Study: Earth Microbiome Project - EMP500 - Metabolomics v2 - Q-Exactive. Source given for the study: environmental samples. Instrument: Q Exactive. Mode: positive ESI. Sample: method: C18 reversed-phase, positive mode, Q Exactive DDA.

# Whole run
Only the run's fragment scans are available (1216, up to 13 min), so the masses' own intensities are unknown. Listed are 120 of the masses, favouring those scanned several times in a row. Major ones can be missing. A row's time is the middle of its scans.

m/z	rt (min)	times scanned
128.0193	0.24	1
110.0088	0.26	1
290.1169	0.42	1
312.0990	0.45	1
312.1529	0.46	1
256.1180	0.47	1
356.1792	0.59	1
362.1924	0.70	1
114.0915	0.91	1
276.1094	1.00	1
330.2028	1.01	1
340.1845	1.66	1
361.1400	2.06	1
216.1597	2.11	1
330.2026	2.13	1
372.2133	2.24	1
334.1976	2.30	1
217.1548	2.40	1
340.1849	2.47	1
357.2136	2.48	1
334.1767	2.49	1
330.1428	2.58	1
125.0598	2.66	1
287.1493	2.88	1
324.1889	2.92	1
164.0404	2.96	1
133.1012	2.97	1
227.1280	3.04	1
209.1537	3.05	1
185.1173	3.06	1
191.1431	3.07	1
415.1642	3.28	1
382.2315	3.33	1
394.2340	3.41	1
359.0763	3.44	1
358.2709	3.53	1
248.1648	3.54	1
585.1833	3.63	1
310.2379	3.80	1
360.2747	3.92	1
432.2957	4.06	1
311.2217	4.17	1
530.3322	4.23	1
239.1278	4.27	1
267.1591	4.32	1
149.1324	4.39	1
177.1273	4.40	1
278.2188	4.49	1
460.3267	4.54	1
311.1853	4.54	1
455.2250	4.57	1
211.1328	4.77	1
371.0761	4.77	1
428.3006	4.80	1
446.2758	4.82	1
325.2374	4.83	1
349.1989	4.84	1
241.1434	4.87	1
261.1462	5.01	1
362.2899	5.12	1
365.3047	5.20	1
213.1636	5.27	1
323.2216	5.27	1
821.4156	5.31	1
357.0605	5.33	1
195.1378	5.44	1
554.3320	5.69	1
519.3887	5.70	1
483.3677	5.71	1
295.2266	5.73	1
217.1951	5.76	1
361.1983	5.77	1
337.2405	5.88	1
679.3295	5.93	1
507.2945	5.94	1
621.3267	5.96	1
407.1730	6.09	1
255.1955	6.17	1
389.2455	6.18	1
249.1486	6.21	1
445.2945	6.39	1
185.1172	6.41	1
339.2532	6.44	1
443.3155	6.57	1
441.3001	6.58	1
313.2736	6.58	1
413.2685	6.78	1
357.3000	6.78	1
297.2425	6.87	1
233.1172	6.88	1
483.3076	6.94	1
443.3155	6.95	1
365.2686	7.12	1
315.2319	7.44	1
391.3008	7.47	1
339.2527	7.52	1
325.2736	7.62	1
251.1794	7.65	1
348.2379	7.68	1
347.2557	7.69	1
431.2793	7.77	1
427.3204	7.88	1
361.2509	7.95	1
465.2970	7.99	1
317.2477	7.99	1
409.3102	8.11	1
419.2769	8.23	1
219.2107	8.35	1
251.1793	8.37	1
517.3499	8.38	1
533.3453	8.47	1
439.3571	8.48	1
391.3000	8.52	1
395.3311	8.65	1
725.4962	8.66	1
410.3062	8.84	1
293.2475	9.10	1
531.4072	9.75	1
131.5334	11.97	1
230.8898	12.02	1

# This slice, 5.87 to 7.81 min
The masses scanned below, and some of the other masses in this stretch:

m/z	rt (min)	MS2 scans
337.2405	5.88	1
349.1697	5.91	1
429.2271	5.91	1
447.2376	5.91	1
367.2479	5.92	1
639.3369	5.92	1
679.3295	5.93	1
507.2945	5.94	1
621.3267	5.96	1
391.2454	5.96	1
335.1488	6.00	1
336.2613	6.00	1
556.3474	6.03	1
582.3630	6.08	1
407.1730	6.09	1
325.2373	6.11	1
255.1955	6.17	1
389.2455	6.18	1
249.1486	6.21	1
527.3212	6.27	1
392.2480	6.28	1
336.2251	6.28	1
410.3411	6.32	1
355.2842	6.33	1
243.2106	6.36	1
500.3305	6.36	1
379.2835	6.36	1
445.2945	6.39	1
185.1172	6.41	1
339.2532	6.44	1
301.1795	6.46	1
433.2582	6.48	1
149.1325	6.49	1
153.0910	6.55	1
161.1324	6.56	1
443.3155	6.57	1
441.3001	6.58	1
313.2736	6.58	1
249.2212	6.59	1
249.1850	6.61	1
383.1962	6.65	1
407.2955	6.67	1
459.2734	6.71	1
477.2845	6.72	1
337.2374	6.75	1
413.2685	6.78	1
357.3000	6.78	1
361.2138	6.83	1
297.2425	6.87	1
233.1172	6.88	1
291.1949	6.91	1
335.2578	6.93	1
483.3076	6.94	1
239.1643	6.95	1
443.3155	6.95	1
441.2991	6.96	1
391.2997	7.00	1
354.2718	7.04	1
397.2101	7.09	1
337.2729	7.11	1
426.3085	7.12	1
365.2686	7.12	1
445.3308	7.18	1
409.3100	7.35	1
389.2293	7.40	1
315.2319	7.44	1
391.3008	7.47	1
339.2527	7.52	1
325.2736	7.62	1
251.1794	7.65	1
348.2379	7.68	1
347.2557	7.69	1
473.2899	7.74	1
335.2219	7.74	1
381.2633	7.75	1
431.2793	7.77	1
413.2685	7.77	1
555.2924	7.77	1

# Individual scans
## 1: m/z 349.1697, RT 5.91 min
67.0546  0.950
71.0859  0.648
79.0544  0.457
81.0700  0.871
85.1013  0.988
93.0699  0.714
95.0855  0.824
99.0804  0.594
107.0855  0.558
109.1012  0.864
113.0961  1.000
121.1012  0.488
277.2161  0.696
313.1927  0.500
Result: Mass differences fit HCl to 313.1927. Low-mass fragments fit 113.0961 C7H13O+, 109.1012 C8H13+, 107.0855 C8H11+, 99.0804 C6H11O+, 95.0855 C7H11+, 93.0699 C7H9+, 85.1013 C6H13+, 81.0700 C6H9+, 79.0544 C6H7+, 71.0859 C5H11+, 67.0546 C5H7+.

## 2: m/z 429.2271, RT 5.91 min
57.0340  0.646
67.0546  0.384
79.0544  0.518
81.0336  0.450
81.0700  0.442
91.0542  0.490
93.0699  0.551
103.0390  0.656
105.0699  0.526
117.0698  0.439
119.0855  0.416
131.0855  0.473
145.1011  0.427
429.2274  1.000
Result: Composition C25H33O6+; not identified further.
Peak assignments:
57.0340 C3H5O+
67.0546 C5H7+
79.0544 C6H7+
81.0336 C5H5O+
81.0700 C6H9+
91.0542 C7H7+
93.0699 C7H9+
103.0390 C4H7O3+
105.0699 C8H9+
117.0698 C9H9+
119.0855 C9H11+
429.2274 C25H33O6+ (precursor)

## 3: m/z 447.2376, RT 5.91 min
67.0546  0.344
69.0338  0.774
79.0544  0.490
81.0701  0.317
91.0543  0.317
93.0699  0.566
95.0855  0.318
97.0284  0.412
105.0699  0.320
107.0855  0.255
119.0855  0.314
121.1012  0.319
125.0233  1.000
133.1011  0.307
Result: Composition C25H35O7+; not identified further.
Peak assignments:
67.0546 C5H7+
69.0338 C4H5O+
79.0544 C6H7+
81.0701 C6H9+
91.0543 C7H7+
93.0699 C7H9+
95.0855 C7H11+
97.0284 C5H5O2+
105.0699 C8H9+
107.0855 C8H11+
119.0855 C9H11+
125.0233 C6H5O3+

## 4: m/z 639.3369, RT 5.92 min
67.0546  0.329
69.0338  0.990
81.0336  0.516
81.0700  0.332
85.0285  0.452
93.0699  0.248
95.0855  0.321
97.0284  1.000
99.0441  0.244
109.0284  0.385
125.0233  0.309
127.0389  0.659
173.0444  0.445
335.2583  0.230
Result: Best ion formula, uncertain: C33H51O12+. Another ion of the same compound would help confirm this.
Peak assignments:
67.0546 C5H7+
69.0338 C4H5O+
81.0336 C5H5O+
81.0700 C6H9+
85.0285 C4H5O2+
93.0699 C7H9+
95.0855 C7H11+
97.0284 C5H5O2+
99.0441 C5H7O2+
109.0284 C6H5O2+
125.0233 C6H5O3+
127.0389 C6H7O3+
173.0444 C7H9O5+
335.2583 C21H35O3+

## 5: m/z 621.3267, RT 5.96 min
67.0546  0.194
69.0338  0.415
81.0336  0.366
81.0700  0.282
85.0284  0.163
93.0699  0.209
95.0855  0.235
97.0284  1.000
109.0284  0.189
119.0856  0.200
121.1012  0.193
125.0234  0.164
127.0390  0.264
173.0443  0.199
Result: Best ion formula, uncertain: C33H49O11+.
Peak assignments:
67.0546 C5H7+
69.0338 C4H5O+
81.0336 C5H5O+
81.0700 C6H9+
85.0284 C4H5O2+
93.0699 C7H9+
95.0855 C7H11+
97.0284 C5H5O2+
109.0284 C6H5O2+
119.0856 C9H11+
125.0234 C6H5O3+
127.0390 C6H7O3+
173.0443 C7H9O5+

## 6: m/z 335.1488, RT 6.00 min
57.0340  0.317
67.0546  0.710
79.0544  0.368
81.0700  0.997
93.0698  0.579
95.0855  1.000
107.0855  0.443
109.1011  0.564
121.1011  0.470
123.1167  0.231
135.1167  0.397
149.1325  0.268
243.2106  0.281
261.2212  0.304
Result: Best ion formula, uncertain: C18H23O6+. This spectrum alone may not be enough to confirm it.
Peak assignments:
57.0340 C3H5O+
67.0546 C5H7+
79.0544 C6H7+
81.0700 C6H9+
93.0698 C7H9+
95.0855 C7H11+
107.0855 C8H11+
109.1011 C8H13+
123.1167 C9H15+
149.1325 C11H17+ (C7H6O6 lost)

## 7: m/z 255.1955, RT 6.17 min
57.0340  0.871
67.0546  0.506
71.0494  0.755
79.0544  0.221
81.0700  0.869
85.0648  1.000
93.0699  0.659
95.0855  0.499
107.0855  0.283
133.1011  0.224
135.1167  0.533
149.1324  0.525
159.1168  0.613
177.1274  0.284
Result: Composition C15H27O3+; not identified further.
Peak assignments:
57.0340 C3H5O+ (C12H22O2 lost)
67.0546 C5H7+ (C10H20O3 lost)
71.0494 C4H7O+ (C11H20O2 lost)
79.0544 C6H7+ (C9H20O3 lost)
81.0700 C6H9+ (C9H18O3 lost)
85.0648 C5H9O+ (C10H18O2 lost)
93.0699 C7H9+ (C8H18O3 lost)
95.0855 C7H11+ (C8H16O3 lost)
107.0855 C8H11+ (C7H16O3 lost)
149.1324 C11H17+ (C4H10O3 lost)
159.1168 C12H15+
177.1274 C12H17O+

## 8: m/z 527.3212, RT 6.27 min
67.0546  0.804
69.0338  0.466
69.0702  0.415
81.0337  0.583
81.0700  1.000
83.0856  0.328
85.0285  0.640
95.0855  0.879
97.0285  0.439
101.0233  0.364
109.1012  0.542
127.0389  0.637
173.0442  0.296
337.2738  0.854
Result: Composition C28H47O9+; not identified further.
Peak assignments:
67.0546 C5H7+
69.0338 C4H5O+
69.0702 C5H9+
81.0337 C5H5O+
81.0700 C6H9+
83.0856 C6H11+
85.0285 C4H5O2+
95.0855 C7H11+
97.0285 C5H5O2+
101.0233 C4H5O3+
109.1012 C8H13+
127.0389 C6H7O3+
173.0442 C7H9O5+
337.2738 C21H37O3+ (C7H10O6 lost)

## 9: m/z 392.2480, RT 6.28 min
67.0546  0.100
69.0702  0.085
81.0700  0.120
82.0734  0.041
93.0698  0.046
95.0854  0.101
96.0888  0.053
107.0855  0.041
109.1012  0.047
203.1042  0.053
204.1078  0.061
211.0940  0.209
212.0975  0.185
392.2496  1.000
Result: Low-mass fragments fit 109.1012 C8H13+, 107.0855 C8H11+, 95.0854 C7H11+, 93.0698 C7H9+, 81.0700 C6H9+, 69.0702 C5H9+, 67.0546 C5H7+.

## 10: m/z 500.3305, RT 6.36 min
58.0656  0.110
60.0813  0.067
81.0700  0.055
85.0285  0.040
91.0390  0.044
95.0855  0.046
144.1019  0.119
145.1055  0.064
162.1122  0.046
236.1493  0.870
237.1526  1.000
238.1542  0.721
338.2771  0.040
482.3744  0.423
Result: Low-mass fragments fit 144.1019 C7H14NO2+, 81.0700 C6H9+.

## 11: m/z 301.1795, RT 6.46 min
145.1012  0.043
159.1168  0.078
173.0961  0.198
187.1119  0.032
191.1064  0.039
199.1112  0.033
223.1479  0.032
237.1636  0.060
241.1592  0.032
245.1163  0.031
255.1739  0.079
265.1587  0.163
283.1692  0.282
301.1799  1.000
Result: Level 3: related to the [M+H-H2O]+ ion of 5,9-dimethyltetracyclo[11.2.1.0,.0,]hexadecane-5,14-dicarboxylic acid, CC1(C(=O)O)CCCC2(C)C3CCC4CC3(CCC12)CC4C(=O)O, with -CH4 (-16.0313 Da). Ion formula C19H25O3+. Treat the relationship as a lead only.
Peak assignments:
159.1168 C12H15+ (C7H10O3 lost)
173.0961 C12H13O+ (C7H12O2 lost)
187.1119 C13H15O+ (C6H10O2 lost)
199.1112 C14H15O+ (C5H10O2 lost)
223.1479 C17H19+ (C2H6O3 lost)
237.1636 C18H21+ (CH2O2 + H2O lost)
241.1592 C17H21O+ (C2H4O2 lost)
255.1739 C18H23O+ (CH2O2 lost)
265.1587 C19H21O+ (2 H2O lost)
283.1692 C19H23O2+ (H2O lost)
301.1799 C19H25O3+ (precursor)

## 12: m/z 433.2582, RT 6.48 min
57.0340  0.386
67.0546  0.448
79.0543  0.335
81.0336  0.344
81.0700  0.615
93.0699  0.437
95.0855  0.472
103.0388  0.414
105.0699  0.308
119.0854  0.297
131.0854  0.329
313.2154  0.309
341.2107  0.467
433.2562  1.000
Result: Composition C25H37O6+; not identified further.
Peak assignments:
57.0340 C3H5O+
67.0546 C5H7+
79.0543 C6H7+
81.0336 C5H5O+
81.0700 C6H9+
93.0699 C7H9+
95.0855 C7H11+
103.0388 C4H7O3+
105.0699 C8H9+
119.0854 C9H11+
313.2154 C21H29O2+ (C4H8O4 lost)
341.2107 C22H29O3+ (C3H8O3 lost)
433.2562 C25H37O6+ (precursor)

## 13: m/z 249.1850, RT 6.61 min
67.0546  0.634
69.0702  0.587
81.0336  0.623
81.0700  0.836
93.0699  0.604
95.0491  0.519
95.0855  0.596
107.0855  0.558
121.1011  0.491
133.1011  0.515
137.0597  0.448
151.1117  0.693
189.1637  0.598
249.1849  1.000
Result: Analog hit: FA 18:3;O | [M+H-H2O]+ | delta -28.0313 | -C2H4. Ion formula C16H25O2+. Treat the relationship as a lead only.
Peak assignments:
67.0546 C5H7+ (C11H18O2 lost)
69.0702 C5H9+ (C11H16O2 lost)
81.0336 C5H5O+ (C11H20O lost)
81.0700 C6H9+ (C10H16O2 lost)
93.0699 C7H9+ (C9H16O2 lost)
95.0491 C6H7O+ (C10H18O lost)
95.0855 C7H11+ (C9H14O2 lost)
107.0855 C8H11+ (C8H14O2 lost)
151.1117 C10H15O+ (C6H10O lost)
249.1849 C16H25O2+ (precursor)

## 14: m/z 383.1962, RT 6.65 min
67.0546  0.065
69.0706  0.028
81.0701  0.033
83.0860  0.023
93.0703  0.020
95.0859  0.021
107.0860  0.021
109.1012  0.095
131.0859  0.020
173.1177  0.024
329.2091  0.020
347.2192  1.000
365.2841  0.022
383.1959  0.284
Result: Likely formula C19H33ClO4 ([M+Na]+, ion C19H33ClNaO4+).
Peak assignments:
67.0546 C5H7+
109.1012 C8H13+
347.2192 C19H32NaO4+ (HCl lost)
383.1959 C19H33ClNaO4+ (precursor)

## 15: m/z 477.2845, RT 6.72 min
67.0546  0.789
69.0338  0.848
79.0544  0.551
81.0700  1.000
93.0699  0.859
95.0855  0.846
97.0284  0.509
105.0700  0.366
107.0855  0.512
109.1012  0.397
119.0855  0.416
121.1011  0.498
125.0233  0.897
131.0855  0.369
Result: Best ion formula, uncertain: C27H41O7+.
Chance of each structure:
Butyrolactol B, CC(C)CCC=CC=CCCC=CC=CCC(C)C(O)C(O)C(O)C(O)C(O)C1OC(=O)C(O)C1O as [M+H-2H2O]+, p=0.11
CCC=CCC=CCC=CCCCCCCCC(=O)OC1=C(O)C(C2COC(C)(C)O2)OC1=O as [M+H]+, p=0.07
something else, p=0.82
Peak assignments:
67.0546 C5H7+
69.0338 C4H5O+
79.0544 C6H7+
81.0700 C6H9+
93.0699 C7H9+
95.0855 C7H11+
97.0284 C5H5O2+
105.0700 C8H9+
107.0855 C8H11+
109.1012 C8H13+
119.0855 C9H11+
125.0233 C6H5O3+

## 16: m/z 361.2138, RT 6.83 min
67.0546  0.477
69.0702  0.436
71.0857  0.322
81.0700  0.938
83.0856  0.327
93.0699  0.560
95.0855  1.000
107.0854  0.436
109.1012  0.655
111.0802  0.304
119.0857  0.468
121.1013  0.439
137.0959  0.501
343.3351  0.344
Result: Low-mass fragments fit 137.0959 C9H13O+, 119.0857 C9H11+, 111.0802 C7H11O+, 109.1012 C8H13+, 107.0854 C8H11+, 95.0855 C7H11+, 93.0699 C7H9+, 83.0856 C6H11+, 81.0700 C6H9+, 71.0857 C5H11+, 69.0702 C5H9+, 67.0546 C5H7+. Tentative formulas, best first: C18H34O5P+, score 0.17.

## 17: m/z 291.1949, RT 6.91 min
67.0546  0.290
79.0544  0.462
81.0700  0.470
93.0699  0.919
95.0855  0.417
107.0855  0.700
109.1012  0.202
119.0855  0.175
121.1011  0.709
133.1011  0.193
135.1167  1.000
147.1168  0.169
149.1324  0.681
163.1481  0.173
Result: Best ion formula, uncertain: C18H27O3+. A better scan would help confirm this.
Peak assignments:
67.0546 C5H7+
79.0544 C6H7+
81.0700 C6H9+
93.0699 C7H9+ (C11H18O3 lost)
95.0855 C7H11+ (C11H16O3 lost)
107.0855 C8H11+ (C10H16O3 lost)
109.1012 C8H13+ (C10H14O3 lost)
119.0855 C9H11+ (C9H16O3 lost)
149.1324 C11H17+ (C7H10O3 lost)
163.1481 C12H19+ (C6H8O3 lost)

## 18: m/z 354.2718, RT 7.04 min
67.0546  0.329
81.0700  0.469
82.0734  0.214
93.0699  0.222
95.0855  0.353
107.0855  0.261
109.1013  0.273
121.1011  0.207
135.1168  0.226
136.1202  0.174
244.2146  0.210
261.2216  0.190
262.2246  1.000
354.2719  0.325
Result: Likely formula C21H36O4 ([M+H]+, ion C21H37O4+). The selected precursor is its M+1 isotope peak.

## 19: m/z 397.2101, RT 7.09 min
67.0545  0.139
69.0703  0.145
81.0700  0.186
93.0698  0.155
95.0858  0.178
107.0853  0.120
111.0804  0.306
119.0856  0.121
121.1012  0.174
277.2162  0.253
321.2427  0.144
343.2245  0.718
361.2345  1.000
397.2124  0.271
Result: Mass differences fit HCl to 361.2345. Low-mass fragments fit 119.0856 C9H11+, 111.0804 C7H11O+, 107.0853 C8H11+, 95.0858 C7H11+, 93.0698 C7H9+, 81.0700 C6H9+, 69.0703 C5H9+, 67.0545 C5H7+.

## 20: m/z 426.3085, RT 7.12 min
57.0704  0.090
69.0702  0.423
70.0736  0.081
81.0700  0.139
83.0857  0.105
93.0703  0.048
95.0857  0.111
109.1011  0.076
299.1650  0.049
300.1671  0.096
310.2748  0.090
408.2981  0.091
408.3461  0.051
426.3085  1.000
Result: Composition C28H41O3+; not identified further. The selected precursor is its M+1 isotope peak.

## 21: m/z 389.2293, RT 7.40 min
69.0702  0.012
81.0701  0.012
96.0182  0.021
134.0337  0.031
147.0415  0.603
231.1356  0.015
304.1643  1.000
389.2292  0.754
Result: Unassigned.

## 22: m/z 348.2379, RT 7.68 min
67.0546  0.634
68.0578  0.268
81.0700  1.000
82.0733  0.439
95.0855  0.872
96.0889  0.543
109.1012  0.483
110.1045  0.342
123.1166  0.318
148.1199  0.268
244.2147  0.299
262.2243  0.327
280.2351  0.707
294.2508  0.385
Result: Best ion formula, uncertain: C17H34NO6+.

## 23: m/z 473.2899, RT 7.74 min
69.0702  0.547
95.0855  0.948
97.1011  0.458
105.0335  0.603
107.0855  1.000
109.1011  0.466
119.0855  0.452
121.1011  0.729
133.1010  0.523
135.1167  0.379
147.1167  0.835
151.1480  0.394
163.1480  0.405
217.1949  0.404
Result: Best ion formula, uncertain: C28H41O6+.
Peak assignments:
69.0702 C5H9+
95.0855 C7H11+
97.1011 C7H13+
105.0335 C7H5O+
107.0855 C8H11+
109.1011 C8H13+
119.0855 C9H11+
151.1480 C11H19+
163.1480 C12H19+
217.1949 C16H25+

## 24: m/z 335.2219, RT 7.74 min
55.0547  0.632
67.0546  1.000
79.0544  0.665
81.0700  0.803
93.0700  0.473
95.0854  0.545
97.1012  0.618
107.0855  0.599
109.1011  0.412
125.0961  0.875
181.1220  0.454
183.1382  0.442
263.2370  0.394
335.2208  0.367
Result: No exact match. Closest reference: FA 18:3;O2 ([M+H-H2O]+ 293.2111), shifted by +42.0106 (+C2H2O). That gives C20H31O4+. The scaffold is a hypothesis.
Peak assignments:
55.0547 C4H7+
67.0546 C5H7+
79.0544 C6H7+
81.0700 C6H9+
93.0700 C7H9+
95.0854 C7H11+
97.1012 C7H13+
107.0855 C8H11+
109.1011 C8H13+
125.0961 C8H13O+
335.2208 C20H31O4+ (precursor)

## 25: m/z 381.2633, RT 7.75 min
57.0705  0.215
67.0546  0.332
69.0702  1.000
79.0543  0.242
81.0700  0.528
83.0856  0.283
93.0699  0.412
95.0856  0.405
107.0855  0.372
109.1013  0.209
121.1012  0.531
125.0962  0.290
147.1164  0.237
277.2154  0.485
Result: Likely formula C22H36O5 ([M+H]+, ion C22H37O5+).
Peak assignments:
57.0705 C4H9+
67.0546 C5H7+
69.0702 C5H9+
79.0543 C6H7+
81.0700 C6H9+
83.0856 C6H11+
93.0699 C7H9+
95.0856 C7H11+
107.0855 C8H11+
109.1013 C8H13+
125.0962 C8H13O+
277.2154 C18H29O2+ (C4H8O3 lost)

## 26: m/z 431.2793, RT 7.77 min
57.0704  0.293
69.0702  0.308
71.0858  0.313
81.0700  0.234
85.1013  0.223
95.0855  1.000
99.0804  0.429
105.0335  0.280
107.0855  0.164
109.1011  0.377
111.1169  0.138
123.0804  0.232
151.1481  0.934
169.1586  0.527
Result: Best ion formula, uncertain: C26H39O5+.
Peak assignments:
57.0704 C4H9+
69.0702 C5H9+
71.0858 C5H11+
81.0700 C6H9+
85.1013 C6H13+
95.0855 C7H11+
99.0804 C6H11O+
105.0335 C7H5O+
107.0855 C8H11+
109.1011 C8H13+
111.1169 C8H15+
123.0804 C8H11O+
151.1481 C11H19+
169.1586 C11H21O+

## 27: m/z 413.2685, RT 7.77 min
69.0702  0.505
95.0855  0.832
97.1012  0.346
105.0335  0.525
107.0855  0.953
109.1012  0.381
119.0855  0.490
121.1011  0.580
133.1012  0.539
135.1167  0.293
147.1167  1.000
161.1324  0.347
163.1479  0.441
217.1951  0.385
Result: Best ion formula, uncertain: C26H37O4+.
Peak assignments:
69.0702 C5H9+
95.0855 C7H11+
97.1012 C7H13+
105.0335 C7H5O+
107.0855 C8H11+
109.1012 C8H13+
119.0855 C9H11+
161.1324 C12H17+
163.1479 C12H19+
217.1951 C16H25+ (C10H12O4 lost)

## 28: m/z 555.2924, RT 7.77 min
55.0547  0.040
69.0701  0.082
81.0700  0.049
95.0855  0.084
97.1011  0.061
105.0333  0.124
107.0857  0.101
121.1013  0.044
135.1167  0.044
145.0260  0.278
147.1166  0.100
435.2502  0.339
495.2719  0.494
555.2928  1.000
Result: Likely formula C30H44O8 ([M+Na]+, ion C30H44NaO8+).
Peak assignments:
55.0547 C4H7+
69.0701 C5H9+
81.0700 C6H9+
95.0855 C7H11+
97.1011 C7H13+
105.0333 C7H5O+
107.0857 C8H11+
145.0260 C7H6NaO2+
435.2502 C26H36NaO4+ (C4H8O4 lost)
495.2719 C28H40NaO6+ (C2H4O2 lost)
555.2928 C30H44NaO8+ (precursor)

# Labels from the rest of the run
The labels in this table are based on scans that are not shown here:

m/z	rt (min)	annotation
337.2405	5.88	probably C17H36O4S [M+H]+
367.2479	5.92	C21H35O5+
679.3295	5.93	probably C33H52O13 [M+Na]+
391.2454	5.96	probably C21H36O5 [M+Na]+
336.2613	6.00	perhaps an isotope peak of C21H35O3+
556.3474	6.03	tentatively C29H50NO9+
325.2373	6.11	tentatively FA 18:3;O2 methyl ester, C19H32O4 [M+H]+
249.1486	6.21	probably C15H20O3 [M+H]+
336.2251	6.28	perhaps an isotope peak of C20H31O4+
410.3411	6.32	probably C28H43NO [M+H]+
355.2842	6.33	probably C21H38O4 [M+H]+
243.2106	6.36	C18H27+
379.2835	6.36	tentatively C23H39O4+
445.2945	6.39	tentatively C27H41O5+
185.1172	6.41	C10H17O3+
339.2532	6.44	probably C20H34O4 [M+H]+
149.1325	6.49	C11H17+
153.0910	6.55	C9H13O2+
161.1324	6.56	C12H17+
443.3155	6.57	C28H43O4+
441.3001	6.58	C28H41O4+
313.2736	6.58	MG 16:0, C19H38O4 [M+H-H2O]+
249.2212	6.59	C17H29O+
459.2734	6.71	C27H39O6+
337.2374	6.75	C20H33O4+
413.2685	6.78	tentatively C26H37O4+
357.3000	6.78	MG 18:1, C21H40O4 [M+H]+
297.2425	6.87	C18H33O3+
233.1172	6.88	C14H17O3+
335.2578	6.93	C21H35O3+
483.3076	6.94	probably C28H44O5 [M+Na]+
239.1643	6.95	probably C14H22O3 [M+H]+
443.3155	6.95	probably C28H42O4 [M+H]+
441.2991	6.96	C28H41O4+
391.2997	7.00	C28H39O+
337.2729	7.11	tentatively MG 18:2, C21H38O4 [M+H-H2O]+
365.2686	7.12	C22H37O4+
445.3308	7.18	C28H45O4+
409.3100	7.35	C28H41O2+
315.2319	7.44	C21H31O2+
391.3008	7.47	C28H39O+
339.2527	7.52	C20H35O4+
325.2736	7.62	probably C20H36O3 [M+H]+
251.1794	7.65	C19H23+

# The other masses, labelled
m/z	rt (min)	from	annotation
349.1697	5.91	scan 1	unknown
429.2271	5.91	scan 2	C25H33O6+
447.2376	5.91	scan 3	C25H35O7+
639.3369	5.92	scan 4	tentatively C33H51O12+
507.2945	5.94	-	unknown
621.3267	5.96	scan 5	tentatively C33H49O11+
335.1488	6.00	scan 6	tentatively C18H23O6+
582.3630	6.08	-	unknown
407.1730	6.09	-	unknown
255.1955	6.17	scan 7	C15H27O3+
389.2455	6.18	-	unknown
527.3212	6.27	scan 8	C28H47O9+
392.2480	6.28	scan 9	unknown
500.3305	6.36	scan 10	unknown
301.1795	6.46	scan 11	C19H25O3+
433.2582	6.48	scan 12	C25H37O6+
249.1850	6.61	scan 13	C16H25O2+
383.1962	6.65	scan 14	probably C19H33ClO4 [M+Na]+
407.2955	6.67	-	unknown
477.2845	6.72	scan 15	tentatively C27H41O7+
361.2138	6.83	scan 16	unknown
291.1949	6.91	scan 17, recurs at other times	tentatively C18H27O3+ (perhaps background, or a peak's tail)
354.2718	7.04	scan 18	perhaps an isotope peak of C21H37O4+
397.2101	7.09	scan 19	unknown
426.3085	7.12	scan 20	perhaps an isotope peak of C28H41O3+
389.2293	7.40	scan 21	unknown
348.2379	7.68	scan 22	tentatively C17H34NO6+
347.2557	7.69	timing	probably [M+Na]+ of the molecule that gives 325.2736 (C20H36O3)
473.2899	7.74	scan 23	tentatively C28H41O6+
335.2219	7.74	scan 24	C20H31O4+
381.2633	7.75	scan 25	probably C22H36O5 [M+H]+
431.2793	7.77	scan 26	tentatively C26H39O5+
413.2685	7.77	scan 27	tentatively C26H37O4+
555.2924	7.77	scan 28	probably C30H44O8 [M+Na]+

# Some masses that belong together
- At 7.62 min, 2 masses probably come from one molecule, C20H36O3: 325.2736 [M+H]+ and 347.2557 [M+Na]+.